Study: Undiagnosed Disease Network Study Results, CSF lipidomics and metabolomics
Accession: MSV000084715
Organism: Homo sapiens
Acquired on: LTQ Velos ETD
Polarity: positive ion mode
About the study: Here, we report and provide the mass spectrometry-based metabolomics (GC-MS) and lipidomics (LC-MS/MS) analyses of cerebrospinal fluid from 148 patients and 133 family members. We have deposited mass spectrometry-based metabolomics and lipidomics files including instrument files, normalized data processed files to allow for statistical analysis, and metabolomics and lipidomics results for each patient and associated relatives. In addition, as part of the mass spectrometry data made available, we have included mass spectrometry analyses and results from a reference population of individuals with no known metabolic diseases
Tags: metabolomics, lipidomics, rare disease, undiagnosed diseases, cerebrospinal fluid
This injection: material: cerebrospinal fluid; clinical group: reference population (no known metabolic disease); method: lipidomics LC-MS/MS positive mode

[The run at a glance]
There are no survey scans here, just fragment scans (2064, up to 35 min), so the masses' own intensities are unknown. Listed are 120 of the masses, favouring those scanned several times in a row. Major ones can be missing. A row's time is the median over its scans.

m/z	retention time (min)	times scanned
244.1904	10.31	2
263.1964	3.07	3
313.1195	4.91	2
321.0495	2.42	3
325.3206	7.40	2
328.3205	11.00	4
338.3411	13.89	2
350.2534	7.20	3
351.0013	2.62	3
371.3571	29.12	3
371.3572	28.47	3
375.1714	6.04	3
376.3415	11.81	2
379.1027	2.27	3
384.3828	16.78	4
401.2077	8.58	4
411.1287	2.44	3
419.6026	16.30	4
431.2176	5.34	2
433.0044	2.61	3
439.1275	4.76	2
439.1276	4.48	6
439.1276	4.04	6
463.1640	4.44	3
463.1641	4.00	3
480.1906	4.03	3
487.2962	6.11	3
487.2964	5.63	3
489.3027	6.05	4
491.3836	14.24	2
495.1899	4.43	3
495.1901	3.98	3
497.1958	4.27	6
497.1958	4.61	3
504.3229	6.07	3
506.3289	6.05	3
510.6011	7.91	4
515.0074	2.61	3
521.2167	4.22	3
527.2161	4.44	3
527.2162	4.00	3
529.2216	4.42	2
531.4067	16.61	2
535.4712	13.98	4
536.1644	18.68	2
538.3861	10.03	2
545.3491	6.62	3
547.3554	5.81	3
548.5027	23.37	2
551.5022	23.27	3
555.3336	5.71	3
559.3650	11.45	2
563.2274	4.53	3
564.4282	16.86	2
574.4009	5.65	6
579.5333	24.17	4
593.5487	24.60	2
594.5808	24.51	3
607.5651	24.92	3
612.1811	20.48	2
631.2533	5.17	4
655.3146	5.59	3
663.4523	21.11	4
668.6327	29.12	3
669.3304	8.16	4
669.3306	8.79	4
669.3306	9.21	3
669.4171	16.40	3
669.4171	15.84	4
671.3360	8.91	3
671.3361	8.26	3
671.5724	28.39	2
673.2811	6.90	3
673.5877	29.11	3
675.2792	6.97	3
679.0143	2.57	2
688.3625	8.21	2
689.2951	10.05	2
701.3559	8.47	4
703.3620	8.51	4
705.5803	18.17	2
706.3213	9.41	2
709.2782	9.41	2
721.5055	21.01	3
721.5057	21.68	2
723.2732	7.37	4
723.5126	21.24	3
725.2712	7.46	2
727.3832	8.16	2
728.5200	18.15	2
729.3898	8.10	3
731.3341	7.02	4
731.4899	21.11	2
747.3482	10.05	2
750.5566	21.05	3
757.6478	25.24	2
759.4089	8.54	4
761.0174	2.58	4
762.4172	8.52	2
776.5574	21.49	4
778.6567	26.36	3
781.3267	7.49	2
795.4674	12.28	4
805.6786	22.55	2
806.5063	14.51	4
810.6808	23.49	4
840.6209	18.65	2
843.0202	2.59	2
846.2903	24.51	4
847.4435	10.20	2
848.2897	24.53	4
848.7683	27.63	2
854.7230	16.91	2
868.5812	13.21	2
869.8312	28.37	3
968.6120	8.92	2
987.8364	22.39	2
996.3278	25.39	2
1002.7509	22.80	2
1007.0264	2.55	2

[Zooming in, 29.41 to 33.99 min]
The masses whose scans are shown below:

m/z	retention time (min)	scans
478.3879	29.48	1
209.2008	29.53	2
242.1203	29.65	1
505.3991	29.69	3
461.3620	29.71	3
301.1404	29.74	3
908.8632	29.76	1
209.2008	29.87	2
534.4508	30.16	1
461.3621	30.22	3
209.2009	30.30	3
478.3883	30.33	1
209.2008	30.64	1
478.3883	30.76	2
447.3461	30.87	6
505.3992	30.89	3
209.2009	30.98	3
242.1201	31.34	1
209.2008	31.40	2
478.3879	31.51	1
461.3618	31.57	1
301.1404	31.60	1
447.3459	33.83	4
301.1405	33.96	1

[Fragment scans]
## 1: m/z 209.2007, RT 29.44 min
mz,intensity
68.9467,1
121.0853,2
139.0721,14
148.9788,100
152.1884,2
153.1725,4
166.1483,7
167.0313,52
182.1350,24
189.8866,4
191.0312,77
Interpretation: Composition C13H25N2+; not identified further. This scan alone may not settle the call. Much of the strong signal is not assigned to this ion.

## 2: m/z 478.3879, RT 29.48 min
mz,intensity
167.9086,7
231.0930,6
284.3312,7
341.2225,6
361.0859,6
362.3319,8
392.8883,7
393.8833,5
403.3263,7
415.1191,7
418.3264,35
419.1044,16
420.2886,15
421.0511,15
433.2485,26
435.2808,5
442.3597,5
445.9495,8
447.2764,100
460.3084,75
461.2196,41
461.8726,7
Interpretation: Tentative composition C29H52NO4+. This scan alone may not settle the call. Much of the strong signal is not assigned to this ion.

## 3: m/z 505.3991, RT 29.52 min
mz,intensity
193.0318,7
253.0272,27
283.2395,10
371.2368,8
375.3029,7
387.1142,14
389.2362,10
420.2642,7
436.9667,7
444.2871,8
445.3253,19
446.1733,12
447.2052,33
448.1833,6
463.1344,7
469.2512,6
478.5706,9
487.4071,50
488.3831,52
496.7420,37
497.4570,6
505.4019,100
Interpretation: Tentative composition C30H53N2O4+. This scan alone may not settle the call. Much of the strong signal is not assigned to this ion.

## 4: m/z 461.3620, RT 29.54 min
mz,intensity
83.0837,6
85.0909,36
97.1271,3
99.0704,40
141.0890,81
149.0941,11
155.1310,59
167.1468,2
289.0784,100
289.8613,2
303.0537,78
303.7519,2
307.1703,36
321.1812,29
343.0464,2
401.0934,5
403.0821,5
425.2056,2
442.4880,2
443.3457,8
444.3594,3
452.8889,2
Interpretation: Tentative composition C29H49O4+. This scan alone may not settle the call. Much of the strong signal is not assigned to this ion.

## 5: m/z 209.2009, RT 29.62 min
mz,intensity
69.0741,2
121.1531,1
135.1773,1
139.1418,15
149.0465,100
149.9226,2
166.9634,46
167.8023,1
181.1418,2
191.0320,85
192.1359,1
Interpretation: Reads as siloxane background ion. (p = 0.95)

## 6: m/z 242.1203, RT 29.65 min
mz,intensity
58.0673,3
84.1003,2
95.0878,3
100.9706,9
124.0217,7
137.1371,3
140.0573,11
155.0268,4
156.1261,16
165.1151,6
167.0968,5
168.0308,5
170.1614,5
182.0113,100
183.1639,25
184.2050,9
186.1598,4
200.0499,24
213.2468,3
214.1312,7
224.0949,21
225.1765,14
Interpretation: Tentative composition C12H20NO2S+. This scan alone may not settle the call. Much of the strong signal is not assigned to this ion.

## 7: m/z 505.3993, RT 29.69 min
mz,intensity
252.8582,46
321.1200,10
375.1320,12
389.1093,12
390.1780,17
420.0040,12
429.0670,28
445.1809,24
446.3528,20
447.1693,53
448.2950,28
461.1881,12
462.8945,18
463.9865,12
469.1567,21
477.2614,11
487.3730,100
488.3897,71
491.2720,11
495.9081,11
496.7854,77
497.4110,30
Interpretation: Tentative composition C30H53N2O4+. This scan alone may not settle the call. Much of the strong signal is not assigned to this ion.

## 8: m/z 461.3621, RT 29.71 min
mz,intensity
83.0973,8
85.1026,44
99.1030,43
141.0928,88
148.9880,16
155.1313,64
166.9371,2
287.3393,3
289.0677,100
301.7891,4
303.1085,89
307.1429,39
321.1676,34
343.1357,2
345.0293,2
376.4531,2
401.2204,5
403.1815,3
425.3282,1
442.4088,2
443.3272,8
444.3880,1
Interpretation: Tentative composition C29H49O4+. This scan alone may not settle the call. Much of the strong signal is not assigned to this ion.

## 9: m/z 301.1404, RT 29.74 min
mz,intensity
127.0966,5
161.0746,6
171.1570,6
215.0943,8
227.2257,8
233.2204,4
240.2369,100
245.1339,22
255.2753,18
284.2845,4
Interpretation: Composition C16H22NaO4+; not identified further. Another ion of the same compound would help confirm this.

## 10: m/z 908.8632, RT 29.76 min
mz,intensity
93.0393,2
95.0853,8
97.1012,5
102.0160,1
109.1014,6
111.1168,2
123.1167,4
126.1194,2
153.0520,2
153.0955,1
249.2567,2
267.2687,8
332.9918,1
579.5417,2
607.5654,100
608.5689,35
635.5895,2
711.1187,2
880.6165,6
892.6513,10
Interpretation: Lipid: TG 54:0 (C57H110O6, [M+NH4]+). Only the total of carbons and double bonds is known.
Peak formulas, by exact mass:
95.0853 C7H11+
97.1012 C7H13+
109.1014 C8H13+
123.1167 C9H15+
267.2687 C18H35O+
607.5654 C39H75O4+

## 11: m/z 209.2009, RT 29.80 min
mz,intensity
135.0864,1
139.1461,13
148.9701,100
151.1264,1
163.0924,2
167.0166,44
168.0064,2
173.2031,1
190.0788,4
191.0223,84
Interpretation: Composition C13H25N2+; not identified further. This scan alone may not settle the call. Much of the strong signal is not assigned to this ion.

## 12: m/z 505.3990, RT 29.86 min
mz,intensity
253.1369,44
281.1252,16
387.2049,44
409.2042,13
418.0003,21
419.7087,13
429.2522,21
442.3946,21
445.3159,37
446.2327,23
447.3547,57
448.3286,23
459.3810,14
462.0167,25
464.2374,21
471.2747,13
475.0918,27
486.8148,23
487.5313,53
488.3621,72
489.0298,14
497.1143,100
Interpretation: Tentative composition C30H53N2O4+. This scan alone may not settle the call.

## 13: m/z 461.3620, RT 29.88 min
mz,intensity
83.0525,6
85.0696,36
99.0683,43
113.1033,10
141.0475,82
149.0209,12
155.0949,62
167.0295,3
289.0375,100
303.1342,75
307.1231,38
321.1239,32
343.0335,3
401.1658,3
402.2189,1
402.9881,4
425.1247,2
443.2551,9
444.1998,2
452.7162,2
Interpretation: Tentative composition C29H49O4+. Another ion of the same compound would help confirm this. Much of the strong signal is not assigned to this ion.

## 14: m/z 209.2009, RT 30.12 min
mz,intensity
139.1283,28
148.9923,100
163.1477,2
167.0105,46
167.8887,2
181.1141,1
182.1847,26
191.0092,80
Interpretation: Reads as siloxane background ion. This scan alone may not settle the call. (p = 0.93)

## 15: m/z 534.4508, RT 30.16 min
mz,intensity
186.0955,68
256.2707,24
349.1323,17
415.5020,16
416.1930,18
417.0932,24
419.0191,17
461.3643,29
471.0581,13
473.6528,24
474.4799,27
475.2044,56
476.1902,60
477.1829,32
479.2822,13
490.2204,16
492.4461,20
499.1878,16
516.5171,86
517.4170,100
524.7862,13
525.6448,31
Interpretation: Tentative composition C33H60NO4+. Much of the strong signal is not assigned to this ion.

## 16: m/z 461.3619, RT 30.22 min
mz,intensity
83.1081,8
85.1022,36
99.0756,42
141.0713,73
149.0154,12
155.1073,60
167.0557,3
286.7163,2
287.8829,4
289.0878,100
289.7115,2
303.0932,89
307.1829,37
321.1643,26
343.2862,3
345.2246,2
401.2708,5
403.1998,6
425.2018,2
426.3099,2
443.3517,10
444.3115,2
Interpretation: Tentative composition C29H49O4+. Much of the strong signal is not assigned to this ion.

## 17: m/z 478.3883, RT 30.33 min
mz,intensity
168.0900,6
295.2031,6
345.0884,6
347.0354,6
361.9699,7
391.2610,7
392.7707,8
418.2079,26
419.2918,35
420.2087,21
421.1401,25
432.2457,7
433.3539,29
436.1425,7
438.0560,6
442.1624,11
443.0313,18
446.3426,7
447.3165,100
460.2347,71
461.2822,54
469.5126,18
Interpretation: Tentative composition C29H52NO4+. Much of the strong signal is not assigned to this ion.

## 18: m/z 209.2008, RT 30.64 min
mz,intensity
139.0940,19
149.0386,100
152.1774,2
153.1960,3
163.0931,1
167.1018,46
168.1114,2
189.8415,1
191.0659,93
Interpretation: Composition C13H25N2+; not identified further. This scan alone may not settle the call. Much of the strong signal is not assigned to this ion.

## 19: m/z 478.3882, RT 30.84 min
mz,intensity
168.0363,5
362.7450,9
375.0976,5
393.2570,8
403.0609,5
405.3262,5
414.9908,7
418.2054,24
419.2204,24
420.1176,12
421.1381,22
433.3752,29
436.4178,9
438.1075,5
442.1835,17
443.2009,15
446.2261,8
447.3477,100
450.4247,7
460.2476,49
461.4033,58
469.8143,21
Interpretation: Tentative composition C29H52NO4+. Much of the strong signal is not assigned to this ion.

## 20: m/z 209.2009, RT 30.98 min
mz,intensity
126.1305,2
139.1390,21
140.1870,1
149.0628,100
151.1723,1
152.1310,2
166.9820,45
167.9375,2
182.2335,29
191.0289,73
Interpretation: Composition C13H25N2+; not identified further. This scan alone may not settle the call. Much of the strong signal is not assigned to this ion.

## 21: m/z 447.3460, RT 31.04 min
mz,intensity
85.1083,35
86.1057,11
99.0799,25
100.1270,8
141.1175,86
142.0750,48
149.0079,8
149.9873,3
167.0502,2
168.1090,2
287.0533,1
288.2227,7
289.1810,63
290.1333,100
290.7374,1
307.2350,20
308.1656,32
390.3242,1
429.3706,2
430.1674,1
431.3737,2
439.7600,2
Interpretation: Tentative composition C28H47O4+. Much of the strong signal is not assigned to this ion.

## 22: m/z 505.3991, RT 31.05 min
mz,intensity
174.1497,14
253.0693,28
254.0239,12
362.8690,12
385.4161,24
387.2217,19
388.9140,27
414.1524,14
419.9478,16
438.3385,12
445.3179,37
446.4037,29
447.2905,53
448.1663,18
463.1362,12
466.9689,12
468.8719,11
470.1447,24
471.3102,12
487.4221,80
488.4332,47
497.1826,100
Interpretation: Tentative composition C30H53N2O4+. This scan alone may not settle the call.

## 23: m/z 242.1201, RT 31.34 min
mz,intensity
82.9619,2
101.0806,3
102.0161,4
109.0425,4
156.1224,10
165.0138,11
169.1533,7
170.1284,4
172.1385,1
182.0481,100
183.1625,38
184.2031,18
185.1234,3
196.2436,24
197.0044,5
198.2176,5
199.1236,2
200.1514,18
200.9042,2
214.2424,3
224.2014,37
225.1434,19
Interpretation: Tentative composition C12H20NO2S+. This scan alone may not settle the call. Much of the strong signal is not assigned to this ion.

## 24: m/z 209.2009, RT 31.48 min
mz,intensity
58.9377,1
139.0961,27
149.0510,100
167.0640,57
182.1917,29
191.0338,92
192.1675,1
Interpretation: Tentative composition C13H25N2+. This scan alone may not settle the call. Much of the strong signal is not assigned to this ion.

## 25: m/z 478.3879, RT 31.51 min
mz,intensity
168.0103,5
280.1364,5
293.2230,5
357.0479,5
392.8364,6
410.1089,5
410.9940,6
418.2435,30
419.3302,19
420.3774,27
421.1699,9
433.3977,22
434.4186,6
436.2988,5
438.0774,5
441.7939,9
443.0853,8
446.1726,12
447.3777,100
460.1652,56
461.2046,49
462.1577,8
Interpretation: Tentative composition C29H52NO4+. This scan alone may not settle the call. Much of the strong signal is not assigned to this ion.

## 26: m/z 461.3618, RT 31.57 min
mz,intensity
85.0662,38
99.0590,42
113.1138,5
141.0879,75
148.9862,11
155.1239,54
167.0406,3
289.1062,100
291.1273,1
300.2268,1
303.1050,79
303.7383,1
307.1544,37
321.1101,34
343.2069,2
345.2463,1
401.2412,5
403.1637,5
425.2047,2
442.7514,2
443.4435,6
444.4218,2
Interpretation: Tentative composition C29H49O4+. Another ion of the same compound would help confirm this. Much of the strong signal is not assigned to this ion.

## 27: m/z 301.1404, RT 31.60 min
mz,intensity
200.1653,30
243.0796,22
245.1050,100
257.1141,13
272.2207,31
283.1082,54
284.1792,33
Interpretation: Composition C16H22NaO4+; not identified further. Another ion of the same compound would help confirm this.

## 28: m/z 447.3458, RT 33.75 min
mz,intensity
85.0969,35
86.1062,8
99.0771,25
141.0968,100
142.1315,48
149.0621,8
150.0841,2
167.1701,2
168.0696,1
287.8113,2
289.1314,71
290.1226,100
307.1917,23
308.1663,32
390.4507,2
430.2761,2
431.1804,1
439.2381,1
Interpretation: Tentative composition C28H47O4+. Much of the strong signal is not assigned to this ion.

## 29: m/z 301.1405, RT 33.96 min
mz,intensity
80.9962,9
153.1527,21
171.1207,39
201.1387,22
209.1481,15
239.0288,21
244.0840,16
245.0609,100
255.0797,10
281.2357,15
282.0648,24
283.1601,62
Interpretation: Composition C16H22NaO4+; not identified further. Another ion of the same compound would help confirm this.

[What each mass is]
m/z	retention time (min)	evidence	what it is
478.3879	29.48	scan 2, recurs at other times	tentatively C29H52NO4+ (the spectrum may be mixed) (perhaps background, or a peak's tail)
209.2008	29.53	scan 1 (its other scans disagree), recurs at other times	probably C13H25N2+ (the spectrum may be mixed) (perhaps background, or a peak's tail)
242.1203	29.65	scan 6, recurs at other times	tentatively C12H20NO2S+ (the spectrum may be mixed) (perhaps background, or a peak's tail)
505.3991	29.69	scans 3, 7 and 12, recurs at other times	tentatively C30H53N2O4+ (the spectrum may be mixed) (perhaps background, or a peak's tail)
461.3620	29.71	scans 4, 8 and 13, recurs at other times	tentatively C29H49O4+ (the spectrum may be mixed) (perhaps background, or a peak's tail)
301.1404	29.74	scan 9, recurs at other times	probably C16H22NaO4+ (perhaps background, or a peak's tail)
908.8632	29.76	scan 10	TG 54:0, C57H110O6 [M+NH4]+
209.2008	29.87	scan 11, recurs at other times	probably C13H25N2+ (the spectrum may be mixed) (perhaps background, or a peak's tail)
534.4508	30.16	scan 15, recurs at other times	tentatively C33H60NO4+ (the spectrum may be mixed) (perhaps background, or a peak's tail)
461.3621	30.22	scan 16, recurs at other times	tentatively C29H49O4+ (the spectrum may be mixed) (perhaps background, or a peak's tail)
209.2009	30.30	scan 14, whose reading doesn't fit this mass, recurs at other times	no label (perhaps background, or a peak's tail)
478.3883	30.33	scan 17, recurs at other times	tentatively C29H52NO4+ (the spectrum may be mixed) (perhaps background, or a peak's tail)
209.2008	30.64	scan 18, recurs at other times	probably C13H25N2+ (the spectrum may be mixed) (perhaps background, or a peak's tail)
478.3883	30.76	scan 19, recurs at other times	tentatively C29H52NO4+ (the spectrum may be mixed) (perhaps background, or a peak's tail)
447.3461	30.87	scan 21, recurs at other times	tentatively C28H47O4+ (the spectrum may be mixed) (perhaps background, or a peak's tail)
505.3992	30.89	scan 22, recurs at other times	tentatively C30H53N2O4+ (perhaps background, or a peak's tail)
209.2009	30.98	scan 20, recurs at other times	probably C13H25N2+ (the spectrum may be mixed) (perhaps background, or a peak's tail)
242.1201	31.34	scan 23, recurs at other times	tentatively C12H20NO2S+ (the spectrum may be mixed) (perhaps background, or a peak's tail)
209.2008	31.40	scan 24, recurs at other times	tentatively C13H25N2+ (the spectrum may be mixed) (perhaps background, or a peak's tail)
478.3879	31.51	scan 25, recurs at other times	tentatively C29H52NO4+ (the spectrum may be mixed) (perhaps background, or a peak's tail)
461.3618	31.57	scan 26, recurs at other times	tentatively C29H49O4+ (the spectrum may be mixed) (perhaps background, or a peak's tail)
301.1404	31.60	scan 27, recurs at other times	probably C16H22NaO4+ (perhaps background, or a peak's tail)
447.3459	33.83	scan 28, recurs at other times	tentatively C28H47O4+ (the spectrum may be mixed) (perhaps background, or a peak's tail)
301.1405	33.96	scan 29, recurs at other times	probably C16H22NaO4+ (perhaps background, or a peak's tail)